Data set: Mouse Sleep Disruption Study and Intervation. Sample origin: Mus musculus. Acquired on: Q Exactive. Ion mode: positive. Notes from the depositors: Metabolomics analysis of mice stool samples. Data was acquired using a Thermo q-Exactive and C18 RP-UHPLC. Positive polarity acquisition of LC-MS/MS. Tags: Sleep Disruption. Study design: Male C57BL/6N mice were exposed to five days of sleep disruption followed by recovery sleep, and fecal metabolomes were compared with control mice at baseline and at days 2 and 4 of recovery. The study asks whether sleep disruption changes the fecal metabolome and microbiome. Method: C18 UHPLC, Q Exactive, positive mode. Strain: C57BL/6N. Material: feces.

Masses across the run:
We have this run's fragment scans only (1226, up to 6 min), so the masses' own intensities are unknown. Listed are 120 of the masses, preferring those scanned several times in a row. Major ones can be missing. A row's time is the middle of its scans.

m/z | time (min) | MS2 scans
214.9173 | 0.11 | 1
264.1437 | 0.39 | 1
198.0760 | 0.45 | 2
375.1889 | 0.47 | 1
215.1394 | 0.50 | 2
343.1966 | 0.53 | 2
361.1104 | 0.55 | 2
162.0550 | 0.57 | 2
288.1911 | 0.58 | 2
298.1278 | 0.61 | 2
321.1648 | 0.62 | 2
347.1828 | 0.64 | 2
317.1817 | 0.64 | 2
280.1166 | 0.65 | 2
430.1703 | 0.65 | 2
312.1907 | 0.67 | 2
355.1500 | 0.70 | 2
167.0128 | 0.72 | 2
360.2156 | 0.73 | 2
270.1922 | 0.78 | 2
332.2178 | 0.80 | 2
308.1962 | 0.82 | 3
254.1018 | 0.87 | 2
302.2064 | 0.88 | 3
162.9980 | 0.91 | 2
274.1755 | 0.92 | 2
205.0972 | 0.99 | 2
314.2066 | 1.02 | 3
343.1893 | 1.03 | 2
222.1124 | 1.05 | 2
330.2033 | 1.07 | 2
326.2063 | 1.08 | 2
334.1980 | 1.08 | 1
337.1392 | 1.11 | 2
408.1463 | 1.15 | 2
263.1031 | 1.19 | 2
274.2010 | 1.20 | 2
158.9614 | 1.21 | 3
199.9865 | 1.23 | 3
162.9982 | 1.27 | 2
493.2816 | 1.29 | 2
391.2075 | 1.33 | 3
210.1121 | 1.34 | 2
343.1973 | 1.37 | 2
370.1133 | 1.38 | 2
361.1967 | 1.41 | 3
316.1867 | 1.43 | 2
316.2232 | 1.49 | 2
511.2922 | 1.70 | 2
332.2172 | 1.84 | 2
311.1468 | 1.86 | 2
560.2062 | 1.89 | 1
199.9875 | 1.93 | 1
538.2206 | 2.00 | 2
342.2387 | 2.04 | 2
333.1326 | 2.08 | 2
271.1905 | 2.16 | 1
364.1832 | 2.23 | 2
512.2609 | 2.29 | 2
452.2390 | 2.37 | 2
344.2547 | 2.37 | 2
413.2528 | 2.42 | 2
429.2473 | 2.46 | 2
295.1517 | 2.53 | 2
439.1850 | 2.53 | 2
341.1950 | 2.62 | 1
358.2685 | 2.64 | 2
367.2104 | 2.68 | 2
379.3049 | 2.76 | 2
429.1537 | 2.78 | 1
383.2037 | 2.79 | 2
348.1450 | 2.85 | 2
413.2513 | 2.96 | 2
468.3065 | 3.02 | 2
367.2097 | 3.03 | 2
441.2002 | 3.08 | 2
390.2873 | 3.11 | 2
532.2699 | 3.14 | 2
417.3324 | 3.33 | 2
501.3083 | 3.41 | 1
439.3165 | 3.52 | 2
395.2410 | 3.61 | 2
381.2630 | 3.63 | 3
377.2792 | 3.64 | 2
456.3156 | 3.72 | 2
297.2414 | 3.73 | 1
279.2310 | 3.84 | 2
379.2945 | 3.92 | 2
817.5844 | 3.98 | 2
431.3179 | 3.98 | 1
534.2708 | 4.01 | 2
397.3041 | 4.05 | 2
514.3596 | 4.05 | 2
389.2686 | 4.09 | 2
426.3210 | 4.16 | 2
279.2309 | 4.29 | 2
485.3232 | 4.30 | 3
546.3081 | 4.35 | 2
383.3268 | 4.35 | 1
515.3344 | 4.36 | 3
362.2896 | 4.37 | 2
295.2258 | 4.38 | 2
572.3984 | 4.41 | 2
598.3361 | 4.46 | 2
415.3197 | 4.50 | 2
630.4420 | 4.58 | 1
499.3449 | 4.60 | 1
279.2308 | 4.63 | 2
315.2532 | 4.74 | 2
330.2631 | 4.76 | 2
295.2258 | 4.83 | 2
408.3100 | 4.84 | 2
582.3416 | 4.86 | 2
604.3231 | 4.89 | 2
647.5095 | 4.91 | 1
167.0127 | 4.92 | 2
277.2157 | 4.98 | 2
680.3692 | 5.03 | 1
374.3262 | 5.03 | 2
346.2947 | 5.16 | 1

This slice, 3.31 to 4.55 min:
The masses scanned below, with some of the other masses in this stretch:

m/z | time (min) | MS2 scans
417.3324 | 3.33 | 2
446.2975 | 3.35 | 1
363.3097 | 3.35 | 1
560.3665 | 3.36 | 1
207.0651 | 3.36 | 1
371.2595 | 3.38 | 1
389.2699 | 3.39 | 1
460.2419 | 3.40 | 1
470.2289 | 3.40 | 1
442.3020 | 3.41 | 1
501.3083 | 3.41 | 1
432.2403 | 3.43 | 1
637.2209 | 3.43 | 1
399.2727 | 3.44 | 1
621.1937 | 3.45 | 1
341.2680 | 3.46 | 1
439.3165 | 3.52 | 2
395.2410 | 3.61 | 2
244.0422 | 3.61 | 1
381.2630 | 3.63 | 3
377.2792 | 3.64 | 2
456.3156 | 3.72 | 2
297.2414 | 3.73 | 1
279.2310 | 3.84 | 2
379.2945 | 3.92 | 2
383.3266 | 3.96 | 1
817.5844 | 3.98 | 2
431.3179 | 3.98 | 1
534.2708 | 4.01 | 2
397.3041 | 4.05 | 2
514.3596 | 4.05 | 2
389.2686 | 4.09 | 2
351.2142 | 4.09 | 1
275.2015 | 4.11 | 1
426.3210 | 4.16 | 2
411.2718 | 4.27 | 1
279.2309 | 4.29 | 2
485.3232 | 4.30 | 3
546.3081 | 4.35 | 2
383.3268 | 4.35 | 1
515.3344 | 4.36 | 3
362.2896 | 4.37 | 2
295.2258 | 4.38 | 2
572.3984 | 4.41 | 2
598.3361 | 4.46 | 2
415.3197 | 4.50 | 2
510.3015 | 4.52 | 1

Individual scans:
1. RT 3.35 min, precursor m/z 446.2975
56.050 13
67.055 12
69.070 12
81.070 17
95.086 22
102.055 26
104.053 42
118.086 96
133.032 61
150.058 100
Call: Low-mass fragments fit 118.086 C5H12NO2+, 102.055 C4H8NO2+, 95.086 C7H11+, 81.070 C6H9+, 69.070 C5H9+, 67.055 C5H7+, 56.050 C3H6N+. Formula: undetermined. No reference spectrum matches.

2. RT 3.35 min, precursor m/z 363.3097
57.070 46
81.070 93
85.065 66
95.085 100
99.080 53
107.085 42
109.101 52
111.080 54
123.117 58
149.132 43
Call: Low-mass fragments fit 149.132 C11H17+, 123.117 C9H15+, 109.101 C8H13+, 107.085 C8H11+, 95.085 C7H11+, 81.070 C6H9+, 57.070 C4H9+. Formula: undetermined. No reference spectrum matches.

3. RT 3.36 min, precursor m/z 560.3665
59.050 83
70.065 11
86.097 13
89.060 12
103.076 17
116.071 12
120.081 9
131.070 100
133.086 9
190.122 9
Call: Tentative composition C25H54NO12+. The call may need more than this one scan.
Ranked candidates for C25H50O12 [M+NH4]+:
- COCCOCCOCCOCCOCCOCCOCCOCCOCCOCC(=O)OC(C)(C)C: 0.10
- CC(C)(C)OC(=O)CCOCCOCCOCCOCCOCCOCCOCCOCCOCCO: 0.08
- COC(=O)CCOCCOCCOCCOCCOCCOCCOCCOCCOCCOC(C)C: 0.03
- other: 0.79
Annotated peaks:
- 190.122 C12H16NO+
- 133.086 C6H13O3+
- 131.070 C6H11O3+
- 103.076 C5H11O2+
- 89.060 C4H9O2+
- 59.050 C3H7O+

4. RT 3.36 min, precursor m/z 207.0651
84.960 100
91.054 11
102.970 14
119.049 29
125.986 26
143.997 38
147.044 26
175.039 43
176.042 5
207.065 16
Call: The ion is C11H11O4+. Some main peaks are unassigned, so the spectrum may be mixed.

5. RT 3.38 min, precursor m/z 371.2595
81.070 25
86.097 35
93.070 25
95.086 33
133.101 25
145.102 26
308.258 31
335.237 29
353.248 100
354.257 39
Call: Precursor loses H2O to 353.248. Low-mass fragments fit 145.102 C11H13+, 133.101 C10H13+, 95.086 C7H11+, 93.070 C7H9+, 86.097 C5H12N+, 81.070 C6H9+. Commonly read as 86.097 (leucine or isoleucine immonium), though other structures fit. Formula: undetermined. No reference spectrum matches.

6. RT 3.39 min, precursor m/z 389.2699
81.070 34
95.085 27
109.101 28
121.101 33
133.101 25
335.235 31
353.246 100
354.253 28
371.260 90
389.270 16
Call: Precursor loses H2O to 371.260. Low-mass fragments fit 133.101 C10H13+, 121.101 C9H13+, 109.101 C8H13+, 95.085 C7H11+, 81.070 C6H9+. Formula: undetermined. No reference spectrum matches.

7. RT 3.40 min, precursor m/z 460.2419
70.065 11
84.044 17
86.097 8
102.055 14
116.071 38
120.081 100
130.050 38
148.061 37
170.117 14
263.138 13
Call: Low-mass fragments fit 130.050 C5H8NO3+, 120.081 C8H10N+, 116.071 C5H10NO2+, 102.055 C4H8NO2+, 86.097 C5H12N+, 84.044 C4H6NO+, 70.065 C4H8N+. Commonly read as 120.081 (phenylalanine immonium), 84.044 (glutamate or glutamine fragment), though other structures fit. Formula: undetermined. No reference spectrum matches.

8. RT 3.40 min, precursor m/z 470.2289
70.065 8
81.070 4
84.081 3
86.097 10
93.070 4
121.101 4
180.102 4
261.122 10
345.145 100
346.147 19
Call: Low-mass fragments fit 86.097 C5H12N+, 70.065 C4H8N+. Formula: undetermined. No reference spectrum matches.

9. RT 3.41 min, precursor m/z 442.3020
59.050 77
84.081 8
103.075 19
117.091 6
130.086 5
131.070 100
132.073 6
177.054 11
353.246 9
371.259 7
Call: Tentative composition C20H44NO9+.
Annotated peaks:
- 177.054 C10H9O3+
- 131.070 C6H11O3+
- 117.091 C6H13O2+
- 103.075 C5H11O2+
- 59.050 C3H7O+

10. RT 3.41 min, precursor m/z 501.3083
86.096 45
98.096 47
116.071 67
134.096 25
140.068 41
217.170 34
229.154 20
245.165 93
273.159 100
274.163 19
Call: Low-mass fragments fit 134.096 C9H12N+, 116.071 C5H10NO2+, 98.096 C6H12N+, 86.096 C5H12N+. Commonly read as 86.096 (leucine or isoleucine immonium), though other structures fit. Formula: undetermined. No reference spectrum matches.

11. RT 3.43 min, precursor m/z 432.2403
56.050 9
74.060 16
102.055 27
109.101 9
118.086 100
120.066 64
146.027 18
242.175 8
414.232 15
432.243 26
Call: Tentative composition C21H38NO6S+. This scan alone may not settle the call.
Annotated peaks:
- 432.243 C21H38NO6S+ (precursor)
- 414.232 C21H36NO5S+ loss of H2O
- 242.175 C13H24NO3+
- 146.027 C5H8NO2S+
- 120.066 C4H10NO3+
- 118.086 C5H12NO2+
- 109.101 C8H13+
- 102.055 C4H8NO2+
- 74.060 C3H8NO+
- 56.050 C3H6N+

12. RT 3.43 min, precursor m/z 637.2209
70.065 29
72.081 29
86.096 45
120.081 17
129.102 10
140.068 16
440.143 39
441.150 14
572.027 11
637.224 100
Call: Low-mass fragments fit 120.081 C8H10N+, 86.096 C5H12N+, 72.081 C4H10N+, 70.065 C4H8N+. Commonly read as 120.081 (phenylalanine immonium), 86.096 (leucine or isoleucine immonium), 70.065 (proline immonium), though other structures fit. Formula: undetermined. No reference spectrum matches.

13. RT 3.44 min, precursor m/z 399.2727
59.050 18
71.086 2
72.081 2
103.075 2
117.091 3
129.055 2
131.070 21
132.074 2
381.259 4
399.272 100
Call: Tentative composition C22H39O6+. Another ion of the same compound would help confirm this.
Annotated peaks:
- 399.272 C22H39O6+ (precursor)
- 131.070 C6H11O3+
- 129.055 C6H9O3+
- 117.091 C6H13O2+
- 103.075 C5H11O2+
- 71.086 C5H11+
- 59.050 C3H7O+

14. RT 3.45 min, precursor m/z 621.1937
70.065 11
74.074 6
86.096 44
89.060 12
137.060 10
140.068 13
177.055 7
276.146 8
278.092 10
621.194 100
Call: Low-mass fragments fit 89.060 C4H9O2+, 86.096 C5H12N+, 70.065 C4H8N+. Commonly read as 89.060 (polyethylene glycol unit), 86.096 (leucine or isoleucine immonium), 70.065 (proline immonium), though other structures fit. Formula: undetermined. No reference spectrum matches.

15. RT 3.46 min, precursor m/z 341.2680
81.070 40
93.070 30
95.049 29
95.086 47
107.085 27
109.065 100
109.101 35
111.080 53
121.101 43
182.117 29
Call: Low-mass fragments fit 121.101 C9H13+, 109.101 C8H13+, 107.085 C8H11+, 95.086 C7H11+, 93.070 C7H9+, 81.070 C6H9+. Formula: undetermined. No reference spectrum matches.

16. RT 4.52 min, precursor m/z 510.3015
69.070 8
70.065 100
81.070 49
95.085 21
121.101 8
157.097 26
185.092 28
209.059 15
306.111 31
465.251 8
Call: Low-mass fragments fit 121.101 C9H13+, 95.085 C7H11+, 81.070 C6H9+, 70.065 C4H8N+, 69.070 C5H9+. Commonly read as 70.065 (proline immonium), though other structures fit. Formula: undetermined. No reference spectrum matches.

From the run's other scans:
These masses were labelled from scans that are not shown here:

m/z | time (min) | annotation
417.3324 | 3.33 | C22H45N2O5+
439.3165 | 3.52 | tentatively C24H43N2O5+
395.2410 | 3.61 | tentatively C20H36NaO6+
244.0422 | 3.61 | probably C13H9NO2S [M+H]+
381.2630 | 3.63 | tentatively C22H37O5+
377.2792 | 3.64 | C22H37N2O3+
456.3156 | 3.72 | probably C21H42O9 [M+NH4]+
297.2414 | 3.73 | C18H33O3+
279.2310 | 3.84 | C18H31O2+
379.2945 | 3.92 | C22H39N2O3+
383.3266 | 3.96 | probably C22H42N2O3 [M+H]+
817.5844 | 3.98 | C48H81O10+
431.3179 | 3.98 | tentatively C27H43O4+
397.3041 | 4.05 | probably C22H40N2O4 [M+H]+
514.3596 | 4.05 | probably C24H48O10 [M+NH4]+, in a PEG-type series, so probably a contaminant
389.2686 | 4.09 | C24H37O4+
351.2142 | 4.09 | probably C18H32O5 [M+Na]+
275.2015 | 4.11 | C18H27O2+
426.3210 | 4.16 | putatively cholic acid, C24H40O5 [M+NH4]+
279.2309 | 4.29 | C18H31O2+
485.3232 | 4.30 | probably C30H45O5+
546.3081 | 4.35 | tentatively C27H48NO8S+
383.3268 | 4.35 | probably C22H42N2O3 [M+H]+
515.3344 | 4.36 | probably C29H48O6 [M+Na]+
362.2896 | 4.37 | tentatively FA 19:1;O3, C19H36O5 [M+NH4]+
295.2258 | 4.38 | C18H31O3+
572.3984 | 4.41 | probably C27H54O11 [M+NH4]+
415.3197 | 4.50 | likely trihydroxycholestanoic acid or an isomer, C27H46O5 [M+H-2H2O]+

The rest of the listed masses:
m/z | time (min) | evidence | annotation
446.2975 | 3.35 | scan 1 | not assigned
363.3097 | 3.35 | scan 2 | not assigned
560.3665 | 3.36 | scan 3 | tentatively C25H54NO12+
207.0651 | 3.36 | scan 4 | probably C11H11O4+ (the spectrum may be mixed)
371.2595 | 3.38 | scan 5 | not assigned
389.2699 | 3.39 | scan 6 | not assigned
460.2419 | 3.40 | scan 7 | not assigned
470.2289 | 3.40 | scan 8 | not assigned
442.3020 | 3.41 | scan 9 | tentatively C20H44NO9+
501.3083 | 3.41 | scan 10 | not assigned
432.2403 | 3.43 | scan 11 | tentatively C21H38NO6S+
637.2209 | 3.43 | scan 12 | not assigned
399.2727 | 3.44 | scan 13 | tentatively C22H39O6+
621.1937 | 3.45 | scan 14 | not assigned
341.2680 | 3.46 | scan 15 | not assigned
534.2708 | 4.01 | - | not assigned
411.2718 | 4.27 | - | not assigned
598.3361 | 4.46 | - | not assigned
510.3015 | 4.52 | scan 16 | not assigned